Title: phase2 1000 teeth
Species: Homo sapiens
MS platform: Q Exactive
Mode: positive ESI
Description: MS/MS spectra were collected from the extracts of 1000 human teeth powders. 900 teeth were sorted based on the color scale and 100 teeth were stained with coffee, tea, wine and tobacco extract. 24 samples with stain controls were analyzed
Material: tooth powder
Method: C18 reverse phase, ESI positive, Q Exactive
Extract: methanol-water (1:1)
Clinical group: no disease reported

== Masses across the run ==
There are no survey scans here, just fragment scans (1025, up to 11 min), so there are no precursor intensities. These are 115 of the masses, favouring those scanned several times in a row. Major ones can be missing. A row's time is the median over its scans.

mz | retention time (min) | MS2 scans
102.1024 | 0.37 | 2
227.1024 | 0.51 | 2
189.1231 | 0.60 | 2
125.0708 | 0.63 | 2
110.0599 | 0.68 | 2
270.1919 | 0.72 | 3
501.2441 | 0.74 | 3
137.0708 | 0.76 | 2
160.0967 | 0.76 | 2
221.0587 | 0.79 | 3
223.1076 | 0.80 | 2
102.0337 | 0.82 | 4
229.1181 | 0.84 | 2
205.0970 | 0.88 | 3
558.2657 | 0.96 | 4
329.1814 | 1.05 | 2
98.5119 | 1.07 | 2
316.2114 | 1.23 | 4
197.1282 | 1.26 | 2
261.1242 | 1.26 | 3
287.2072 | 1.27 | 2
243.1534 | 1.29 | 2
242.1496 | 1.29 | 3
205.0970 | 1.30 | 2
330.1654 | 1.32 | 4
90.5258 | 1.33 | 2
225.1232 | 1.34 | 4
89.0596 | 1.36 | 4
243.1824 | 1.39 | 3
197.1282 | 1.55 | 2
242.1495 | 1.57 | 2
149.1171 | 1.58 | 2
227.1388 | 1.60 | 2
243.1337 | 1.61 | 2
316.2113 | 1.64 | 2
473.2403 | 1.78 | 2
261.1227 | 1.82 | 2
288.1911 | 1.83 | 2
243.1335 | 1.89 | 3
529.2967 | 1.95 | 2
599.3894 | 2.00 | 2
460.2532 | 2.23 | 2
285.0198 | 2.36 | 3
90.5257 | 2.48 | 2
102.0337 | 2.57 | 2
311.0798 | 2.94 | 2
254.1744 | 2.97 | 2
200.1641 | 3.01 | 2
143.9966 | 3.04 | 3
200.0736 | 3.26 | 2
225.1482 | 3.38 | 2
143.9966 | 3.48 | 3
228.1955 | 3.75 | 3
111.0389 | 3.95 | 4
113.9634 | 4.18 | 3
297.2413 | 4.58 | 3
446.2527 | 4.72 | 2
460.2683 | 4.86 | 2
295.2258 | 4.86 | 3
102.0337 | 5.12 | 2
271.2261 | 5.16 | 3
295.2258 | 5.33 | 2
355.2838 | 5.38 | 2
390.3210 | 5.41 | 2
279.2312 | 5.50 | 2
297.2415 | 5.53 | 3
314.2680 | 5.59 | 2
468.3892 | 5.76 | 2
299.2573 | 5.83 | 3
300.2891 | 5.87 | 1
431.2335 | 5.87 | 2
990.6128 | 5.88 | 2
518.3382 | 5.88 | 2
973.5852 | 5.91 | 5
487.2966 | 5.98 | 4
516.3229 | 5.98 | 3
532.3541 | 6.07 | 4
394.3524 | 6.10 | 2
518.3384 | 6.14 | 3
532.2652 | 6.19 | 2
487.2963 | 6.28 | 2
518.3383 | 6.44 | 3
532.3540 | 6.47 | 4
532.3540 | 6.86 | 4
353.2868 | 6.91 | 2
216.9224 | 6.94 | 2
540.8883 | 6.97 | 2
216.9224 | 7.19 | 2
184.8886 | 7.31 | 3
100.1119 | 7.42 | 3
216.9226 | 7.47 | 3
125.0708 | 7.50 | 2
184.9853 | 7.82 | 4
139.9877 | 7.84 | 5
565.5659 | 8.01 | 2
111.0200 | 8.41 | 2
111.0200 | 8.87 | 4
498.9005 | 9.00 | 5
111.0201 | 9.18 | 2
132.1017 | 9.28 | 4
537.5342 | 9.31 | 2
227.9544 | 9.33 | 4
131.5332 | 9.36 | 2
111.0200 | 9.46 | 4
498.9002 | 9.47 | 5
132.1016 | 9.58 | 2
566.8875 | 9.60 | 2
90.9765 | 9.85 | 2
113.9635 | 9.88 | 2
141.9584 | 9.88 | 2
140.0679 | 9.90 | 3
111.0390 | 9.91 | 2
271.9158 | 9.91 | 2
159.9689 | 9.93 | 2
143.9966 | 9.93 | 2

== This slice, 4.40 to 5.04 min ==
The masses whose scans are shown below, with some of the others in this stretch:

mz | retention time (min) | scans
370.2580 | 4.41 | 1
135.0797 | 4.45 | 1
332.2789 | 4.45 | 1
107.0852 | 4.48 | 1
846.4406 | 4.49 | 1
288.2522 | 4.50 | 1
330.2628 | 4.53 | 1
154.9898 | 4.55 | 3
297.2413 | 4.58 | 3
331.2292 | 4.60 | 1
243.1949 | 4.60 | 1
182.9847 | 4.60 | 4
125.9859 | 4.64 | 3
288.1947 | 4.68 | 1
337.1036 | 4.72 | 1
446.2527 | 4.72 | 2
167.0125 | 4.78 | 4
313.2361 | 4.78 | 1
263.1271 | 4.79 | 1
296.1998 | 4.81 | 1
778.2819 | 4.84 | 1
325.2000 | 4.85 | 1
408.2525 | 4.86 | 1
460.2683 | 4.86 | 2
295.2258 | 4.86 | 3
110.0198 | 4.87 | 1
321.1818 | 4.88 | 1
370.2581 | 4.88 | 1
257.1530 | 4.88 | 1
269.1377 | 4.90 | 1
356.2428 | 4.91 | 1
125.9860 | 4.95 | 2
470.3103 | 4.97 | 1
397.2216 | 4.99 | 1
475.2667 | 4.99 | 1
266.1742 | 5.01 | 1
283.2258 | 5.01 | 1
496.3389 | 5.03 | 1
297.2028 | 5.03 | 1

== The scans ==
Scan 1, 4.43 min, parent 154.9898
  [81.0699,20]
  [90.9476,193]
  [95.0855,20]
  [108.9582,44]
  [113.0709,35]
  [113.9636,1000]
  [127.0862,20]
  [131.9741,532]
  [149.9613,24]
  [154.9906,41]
Likely inorganic or metal-containing ion. Confidence 0.80.

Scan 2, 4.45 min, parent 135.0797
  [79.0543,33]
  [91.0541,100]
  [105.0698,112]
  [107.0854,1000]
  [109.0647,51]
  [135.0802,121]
C9H11O+; most likely C9H10O as [M+H]+. No structure assigned. Confidence 0.88. Likely class: Benzene and substituted derivatives.
Peak assignments: 91.0541 C7H7+ loss of C2H4O; 105.0698 C8H9+ loss of CH2O; 107.0854 C8H11+ loss of CO; 109.0647 C7H9O+ loss of C2H2; 135.0802 precursor
Structure candidates for C9H10O [M+H]+, most likely first: 3,4-Dimethylbenzaldehyde, Cc1ccc(C=O)cc1C: 0.15; 2,4-Dimethylbenzaldehyde, Cc1ccc(C=O)c(C)c1: 0.07; 3,5-Dimethylbenzaldehyde, Cc1cc(C)cc(C=O)c1: 0.04; other: 0.74

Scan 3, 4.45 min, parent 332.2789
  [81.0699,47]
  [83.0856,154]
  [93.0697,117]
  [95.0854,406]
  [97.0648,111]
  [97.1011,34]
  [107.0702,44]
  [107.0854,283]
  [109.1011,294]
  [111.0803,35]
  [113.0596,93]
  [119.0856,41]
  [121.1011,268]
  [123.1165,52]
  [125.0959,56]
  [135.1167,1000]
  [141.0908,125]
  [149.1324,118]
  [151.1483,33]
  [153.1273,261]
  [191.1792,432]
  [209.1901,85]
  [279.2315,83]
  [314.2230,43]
C18H38NO4+; most likely C18H34O4 as [M+NH4]+. No structure assigned. Confidence 0.89.
Peak assignments: 81.0699 C6H9+; 83.0856 C6H11+; 93.0697 C7H9+; 95.0854 C7H11+; 97.0648 C6H9O+; 107.0702 C4H11O3+; 107.0854 C8H11+; 109.1011 C8H13+; 113.0596 C6H9O2+; 119.0856 C9H11+; 121.1011 C9H13+; 123.1165 C9H15+; 125.0959 C8H13O+; 135.1167 C10H15+; 141.0908 C8H13O2+; 149.1324 C11H17+; 153.1273 C10H17O+; 279.2315 C18H31O2+ loss of 2 H2O + NH3
Structure candidates for C18H34O4 [M+NH4]+, most likely first: CC(C)CC(C)(C#CC(C)(CC(C)C)OCCO)OCCO: 0.29; other: 0.71

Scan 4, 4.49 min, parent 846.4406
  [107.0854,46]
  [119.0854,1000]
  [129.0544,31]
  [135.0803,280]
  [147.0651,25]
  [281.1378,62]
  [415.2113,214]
[2M+NH4]+ of C24H30O6; a weak lead is Dimethyldibenzylidene sorbitol, Cc1ccc(C2OC3COC(c4ccc(C)c(C)c4)OC3C(C(O)CO)O2)cc1C or something close to it. Another ion of the same compound would help confirm this. Confidence 0.52.
Peak assignments: 107.0854 C8H11+; 119.0854 C9H11+; 135.0803 C9H11O+; 281.1378 C15H21O5+; 415.2113 C24H31O6+

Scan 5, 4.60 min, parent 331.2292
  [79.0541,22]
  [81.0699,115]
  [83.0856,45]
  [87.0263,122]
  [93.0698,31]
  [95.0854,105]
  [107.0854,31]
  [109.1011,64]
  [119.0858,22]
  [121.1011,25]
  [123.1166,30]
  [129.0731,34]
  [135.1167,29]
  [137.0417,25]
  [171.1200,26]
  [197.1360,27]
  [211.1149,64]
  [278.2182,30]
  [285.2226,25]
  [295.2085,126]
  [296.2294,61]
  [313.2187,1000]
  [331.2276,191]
C18H35O3S+; most likely C18H34O3S as [M+H]+. No structure assigned. Confidence 0.81.
Peak assignments: 81.0699 C6H9+; 83.0856 C6H11+; 87.0263 C4H7S+; 95.0854 C7H11+; 109.1011 C8H13+; 295.2085 C18H31OS+ loss of 2 H2O; 313.2187 C18H33O2S+ loss of H2O; 331.2276 precursor
Structure candidates for C18H34O3S [M+H]+, most likely first: O=C(O)CCCCCCCC1CCC(CCCCCCO)S1 (in silico): 0.07; 8-[3-[(2R)-2-hydroxyoctyl]thiiran-2-yl]octanoic acid, CCCCCCC(O)CC1SC1CCCCCCCC(=O)O: 0.04; other: 0.89

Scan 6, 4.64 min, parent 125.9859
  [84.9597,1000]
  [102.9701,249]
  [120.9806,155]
Reads as calcium adduct ion (CaC3H4NO2+). Confidence 0.65.

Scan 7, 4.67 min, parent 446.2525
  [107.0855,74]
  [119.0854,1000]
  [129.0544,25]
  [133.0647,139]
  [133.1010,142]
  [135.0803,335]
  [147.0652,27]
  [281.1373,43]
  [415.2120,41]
C25H36NO6+; most likely C25H32O6 as [M+NH4]+. No structure assigned. Confidence 0.90.
Peak assignments: 107.0855 C8H11+; 119.0854 C9H11+; 133.0647 C9H9O+; 133.1010 C10H13+; 135.0803 C9H11O+; 281.1373 C15H21O5+ loss of C10H15NO; 415.2120 C24H31O6+ loss of CH5N
Structure candidates for C25H32O6 [M+NH4]+, most likely first: Cc1ccc(C2OC(C(O)CO)C3OC(c4ccc(C)c(C)c4)OC(C)C3O2)cc1C: 0.13; Cc1ccc(C2OC3COC(c4ccc(C(C)C)cc4)OC3C(C(O)CO)O2)cc1C: 0.09; Cc1ccc(C2OCC3OC(c4ccc(C(C)C)cc4)OC(C(O)CO)C3O2)cc1C: 0.05; other: 0.73

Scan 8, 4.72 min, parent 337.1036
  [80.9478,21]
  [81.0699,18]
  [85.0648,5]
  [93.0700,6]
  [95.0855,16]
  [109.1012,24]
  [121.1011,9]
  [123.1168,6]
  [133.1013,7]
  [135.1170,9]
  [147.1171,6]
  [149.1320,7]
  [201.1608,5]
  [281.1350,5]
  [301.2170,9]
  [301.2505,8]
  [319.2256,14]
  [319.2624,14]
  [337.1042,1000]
C18H18NaO5+; most likely C18H18O5 as [M+Na]+. No structure assigned. Confidence 0.80.
Peak assignments: 81.0699 C6H9+; 85.0648 C5H9O+; 93.0700 C7H9+; 95.0855 C7H11+; 109.1012 C8H13+; 121.1011 C9H13+; 133.1013 C10H13+; 135.1170 C10H15+; 147.1171 C11H15+ loss of C7H3NaO5; 337.1042 precursor

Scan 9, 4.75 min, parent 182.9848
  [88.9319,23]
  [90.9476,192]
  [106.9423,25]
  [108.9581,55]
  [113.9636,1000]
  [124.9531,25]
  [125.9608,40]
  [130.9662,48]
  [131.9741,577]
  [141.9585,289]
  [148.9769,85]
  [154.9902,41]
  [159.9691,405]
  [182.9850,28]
Reads as iron adduct ion (FeC5H7N2O2+). Confidence 0.91.

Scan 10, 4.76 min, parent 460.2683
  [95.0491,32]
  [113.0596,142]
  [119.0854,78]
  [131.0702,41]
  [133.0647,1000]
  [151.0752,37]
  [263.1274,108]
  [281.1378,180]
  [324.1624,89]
Ion formula probably C26H38NO6+. Confidence 0.84.
Peak assignments: 113.0596 C6H9O2+; 119.0854 C9H11+; 131.0702 C6H11O3+; 133.0647 C9H9O+; 263.1274 C15H19O4+ loss of C11H19NO2; 281.1378 C15H21O5+ loss of C11H17NO

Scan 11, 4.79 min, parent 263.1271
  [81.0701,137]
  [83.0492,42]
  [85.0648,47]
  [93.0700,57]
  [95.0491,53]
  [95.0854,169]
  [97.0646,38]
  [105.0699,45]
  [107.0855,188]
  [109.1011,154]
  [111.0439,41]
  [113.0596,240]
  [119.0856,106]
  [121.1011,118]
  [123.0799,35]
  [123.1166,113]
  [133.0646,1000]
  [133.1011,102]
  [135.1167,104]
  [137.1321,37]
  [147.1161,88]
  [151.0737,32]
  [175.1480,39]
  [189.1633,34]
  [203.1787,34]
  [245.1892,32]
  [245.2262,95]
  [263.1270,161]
The ion is C15H19O4+. This scan alone may not settle the call. Confidence 0.97.
Peak assignments: 81.0701 C6H9+ loss of C9H10O4; 83.0492 C5H7O+ loss of C10H12O3; 85.0648 C5H9O+ loss of C10H10O3; 93.0700 C7H9+ loss of C8H10O4; 95.0491 C6H7O+ loss of C9H12O3; 95.0854 C7H11+ loss of C8H8O4; 105.0699 C8H9+ loss of C7H10O4; 107.0855 C8H11+ loss of C7H8O4; 109.1011 C8H13+ loss of C7H6O4; 111.0439 C6H7O2+ loss of C9H12O2; 113.0596 C6H9O2+ loss of C9H10O2; 119.0856 C9H11+ loss of C6H8O4; 121.1011 C9H13+ loss of C6H6O4; 123.1166 C9H15+ loss of C6H4O4; 133.0646 C9H9O+ loss of C6H10O3; 133.1011 C10H13+ loss of C5H6O4; 135.1167 C10H15+ loss of C5H4O4; 147.1161 C11H15+ loss of C4H4O4; 263.1270 precursor

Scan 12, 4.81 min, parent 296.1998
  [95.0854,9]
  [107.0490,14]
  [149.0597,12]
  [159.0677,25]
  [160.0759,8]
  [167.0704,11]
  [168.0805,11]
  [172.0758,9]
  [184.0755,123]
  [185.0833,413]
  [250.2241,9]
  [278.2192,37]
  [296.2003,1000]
Ion formula probably C20H26NO+. This scan alone may not settle the call. Confidence 0.86.
Peak assignments: 184.0755 C12H10NO+ loss of C8H16; 185.0833 C12H11NO+•; 296.2003 precursor

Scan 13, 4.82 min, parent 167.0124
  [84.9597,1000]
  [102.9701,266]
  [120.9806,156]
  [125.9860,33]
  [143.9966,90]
Likely inorganic or metal-containing ion. Confidence 0.80.

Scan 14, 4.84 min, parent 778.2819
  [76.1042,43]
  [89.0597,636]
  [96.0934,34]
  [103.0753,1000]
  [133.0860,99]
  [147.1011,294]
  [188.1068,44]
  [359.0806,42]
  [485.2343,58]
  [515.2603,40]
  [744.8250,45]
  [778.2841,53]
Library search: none. No confident formula. Low-mass fragments fit 133.0860 C6H13O3+, 103.0753 C5H11O2+, 89.0597 C4H9O2+. Possible markers: 89.0597 (polyethylene glycol unit).

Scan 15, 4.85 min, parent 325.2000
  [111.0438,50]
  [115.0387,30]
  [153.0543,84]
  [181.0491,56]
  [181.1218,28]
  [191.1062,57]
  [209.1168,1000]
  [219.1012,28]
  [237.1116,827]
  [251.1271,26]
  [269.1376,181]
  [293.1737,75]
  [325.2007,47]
C18H29O5+; most likely C18H28O5 as [M+H]+. No structure assigned. Confidence 0.84.
Peak assignments: 111.0438 C6H7O2+; 153.0543 C8H9O3+ loss of C10H20O2; 181.0491 C9H9O4+ loss of C9H20O; 191.1062 C12H15O2+ loss of C6H14O3; 209.1168 C12H17O3+ loss of C6H12O2; 237.1116 C13H17O4+ loss of C5H12O; 269.1376 C14H21O5+ loss of C4H8; 293.1737 C17H25O4+ loss of CH4O; 325.2007 precursor

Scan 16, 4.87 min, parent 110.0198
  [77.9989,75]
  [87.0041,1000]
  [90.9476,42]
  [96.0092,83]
Likely inorganic or metal-containing ion. Confidence 0.92.

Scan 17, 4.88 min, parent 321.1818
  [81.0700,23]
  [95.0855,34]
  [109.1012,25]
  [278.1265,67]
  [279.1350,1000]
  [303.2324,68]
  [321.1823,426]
C18H21N6+; most likely C18H20N6 as [M+H]+. No structure assigned. This scan alone may not settle the call. Confidence 0.72.
Peak assignments: 279.1350 C15H15N6+ loss of C3H6; 321.1823 precursor

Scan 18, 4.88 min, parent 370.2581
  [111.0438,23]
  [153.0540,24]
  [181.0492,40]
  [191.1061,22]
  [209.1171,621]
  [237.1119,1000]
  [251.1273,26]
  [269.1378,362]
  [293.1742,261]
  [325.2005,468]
Ion formula probably C20H36NO5+. Confidence 0.60.
Peak assignments: 209.1171 C12H17O3+ loss of C8H19NO2; 269.1378 C14H21O5+ loss of C6H15N; 293.1742 C17H25O4+; 325.2005 C18H29O5+ loss of C2H7N

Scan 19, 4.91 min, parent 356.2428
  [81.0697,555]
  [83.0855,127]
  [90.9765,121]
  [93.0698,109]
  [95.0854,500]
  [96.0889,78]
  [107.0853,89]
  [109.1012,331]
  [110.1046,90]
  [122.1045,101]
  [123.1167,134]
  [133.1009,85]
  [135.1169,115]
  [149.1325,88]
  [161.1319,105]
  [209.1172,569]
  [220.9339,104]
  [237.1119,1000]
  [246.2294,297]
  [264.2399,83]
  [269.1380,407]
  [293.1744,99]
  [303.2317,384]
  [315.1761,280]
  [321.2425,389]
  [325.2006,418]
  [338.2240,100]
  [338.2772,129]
C19H34NO5+; most likely C19H30O5 as [M+NH4]+. No structure assigned. Confidence 0.75.
Peak assignments: 81.0697 C6H9+; 83.0855 C6H11+; 93.0698 C7H9+; 95.0854 C7H11+; 107.0853 C8H11+; 109.1012 C8H13+; 123.1167 C9H15+; 133.1009 C10H13+; 135.1169 C10H15+; 149.1325 C11H17+; 161.1319 C12H17+ loss of C7H17NO5; 209.1172 C12H17O3+ loss of C7H17NO2; 269.1380 C14H21O5+ loss of C5H13N; 293.1744 C17H25O4+; 325.2006 C18H29O5+ loss of CH5N

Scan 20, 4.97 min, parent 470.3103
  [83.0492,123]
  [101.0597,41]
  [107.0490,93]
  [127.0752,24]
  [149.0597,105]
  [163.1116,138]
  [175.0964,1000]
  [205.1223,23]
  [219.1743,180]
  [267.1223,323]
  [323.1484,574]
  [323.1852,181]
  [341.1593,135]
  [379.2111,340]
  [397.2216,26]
C25H44NO7+; most likely C25H40O7 as [M+NH4]+. No structure assigned. Confidence 0.84.
Peak assignments: 83.0492 C5H7O+; 101.0597 C5H9O2+; 107.0490 C7H7O+; 149.0597 C9H9O2+; 163.1116 C11H15O+; 175.0964 C8H15O4+; 219.1743 C15H23O+; 267.1223 C14H19O5+; 323.1852 C18H27O5+ loss of C7H17NO2; 341.1593 C17H25O7+ loss of C8H19N
Structure candidates for C25H40O7 [M+NH4]+, most likely first: CCC(=O)OCC(CO)(CO)COC(=O)CCc1cc(C(C)(C)C)c(O)c(C(C)(C)C)c1 (in silico): 0.20; other: 0.80

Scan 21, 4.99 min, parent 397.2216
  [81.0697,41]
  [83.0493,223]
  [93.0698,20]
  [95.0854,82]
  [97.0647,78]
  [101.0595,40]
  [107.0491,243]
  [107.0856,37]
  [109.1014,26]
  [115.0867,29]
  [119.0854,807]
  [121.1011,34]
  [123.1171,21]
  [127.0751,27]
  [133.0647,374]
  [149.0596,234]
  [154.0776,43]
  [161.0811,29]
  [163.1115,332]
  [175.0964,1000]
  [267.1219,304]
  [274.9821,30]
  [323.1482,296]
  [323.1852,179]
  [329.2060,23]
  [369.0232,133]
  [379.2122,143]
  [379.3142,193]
Ion formula probably C21H33O7+. Confidence 0.61.
Peak assignments: 81.0697 C6H9+; 83.0493 C5H7O+; 95.0854 C7H11+; 97.0647 C6H9O+; 101.0595 C5H9O2+; 107.0491 C7H7O+; 119.0854 C9H11+; 133.0647 C9H9O+; 149.0596 C9H9O2+; 163.1115 C11H15O+; 175.0964 C8H15O4+; 267.1219 C14H19O5+ loss of C7H14O2; 323.1482 C17H23O6+ loss of C4H10O; 323.1852 C18H27O5+ loss of C3H6O2; 379.2122 C21H31O6+ loss of H2O

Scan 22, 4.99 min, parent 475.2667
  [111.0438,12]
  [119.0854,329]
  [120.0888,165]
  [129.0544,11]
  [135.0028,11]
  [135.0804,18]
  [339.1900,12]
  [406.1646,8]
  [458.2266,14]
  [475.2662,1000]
Elutes with scan 20, and together they fit one molecule, C25H40O7, as [M+NH4]+ there and [M+Na]+ here. That would make the ion C25H40NaO7+.
Peak assignments: 119.0854 C9H11+; 135.0804 C9H11O+; 475.2662 precursor

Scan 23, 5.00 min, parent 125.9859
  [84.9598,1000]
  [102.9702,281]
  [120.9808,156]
Reads as calcium adduct ion (CaC3H4NO2+). Confidence 0.65.

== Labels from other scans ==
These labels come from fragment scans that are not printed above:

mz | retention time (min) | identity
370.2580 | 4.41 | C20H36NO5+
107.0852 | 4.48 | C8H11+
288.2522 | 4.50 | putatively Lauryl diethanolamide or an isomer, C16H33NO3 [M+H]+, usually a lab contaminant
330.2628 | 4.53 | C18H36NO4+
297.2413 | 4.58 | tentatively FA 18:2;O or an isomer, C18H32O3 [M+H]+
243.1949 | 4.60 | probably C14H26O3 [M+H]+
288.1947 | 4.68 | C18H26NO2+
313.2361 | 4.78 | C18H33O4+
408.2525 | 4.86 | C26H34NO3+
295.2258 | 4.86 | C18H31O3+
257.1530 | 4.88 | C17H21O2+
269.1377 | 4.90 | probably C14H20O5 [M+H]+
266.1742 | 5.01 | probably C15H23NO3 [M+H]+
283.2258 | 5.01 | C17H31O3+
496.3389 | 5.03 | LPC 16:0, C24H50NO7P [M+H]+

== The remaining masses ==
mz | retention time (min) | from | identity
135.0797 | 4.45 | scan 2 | probably C9H10O [M+H]+
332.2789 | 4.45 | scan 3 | probably C18H34O4 [M+NH4]+
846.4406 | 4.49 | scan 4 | tentatively Dimethyldibenzylidene sorbitol or an isomer, C24H30O6 [2M+NH4]+
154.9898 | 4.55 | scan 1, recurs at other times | probably an inorganic or metal-containing ion (perhaps background, or a peak's tail)
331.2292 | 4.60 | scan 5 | probably C18H34O3S [M+H]+
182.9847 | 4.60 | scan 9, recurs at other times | probably an iron adduct ion (perhaps background, or a peak's tail)
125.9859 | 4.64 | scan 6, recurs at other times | probably a calcium adduct ion (perhaps background, or a peak's tail)
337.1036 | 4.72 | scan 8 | probably C18H18O5 [M+Na]+
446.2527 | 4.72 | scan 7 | probably C25H32O6 [M+NH4]+
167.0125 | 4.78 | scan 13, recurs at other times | probably an inorganic or metal-containing ion (perhaps background, or a peak's tail)
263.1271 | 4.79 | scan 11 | probably C15H19O4+
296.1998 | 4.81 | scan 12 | tentatively C20H26NO+
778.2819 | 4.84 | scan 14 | unknown
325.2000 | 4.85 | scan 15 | probably C18H28O5 [M+H]+
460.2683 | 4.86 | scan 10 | tentatively C26H38NO6+
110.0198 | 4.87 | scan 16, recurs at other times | probably an inorganic or metal-containing ion (perhaps background, or a peak's tail)
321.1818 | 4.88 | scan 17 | probably C18H20N6 [M+H]+
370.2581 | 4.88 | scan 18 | tentatively C20H36NO5+
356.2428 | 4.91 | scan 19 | probably C19H30O5 [M+NH4]+
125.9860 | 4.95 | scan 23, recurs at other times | probably a calcium adduct ion (perhaps background, or a peak's tail)
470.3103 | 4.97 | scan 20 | probably C25H40O7 [M+NH4]+
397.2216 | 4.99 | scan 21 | tentatively C21H33O7+
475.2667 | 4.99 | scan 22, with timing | probably [M+Na]+ of the molecule that gives 470.3103 (C25H40O7)
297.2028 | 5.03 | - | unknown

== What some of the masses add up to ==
- At 4.97 min, 2 masses probably come from one molecule, C25H40O7: 470.3103 [M+NH4]+ and 475.2667 [M+Na]+.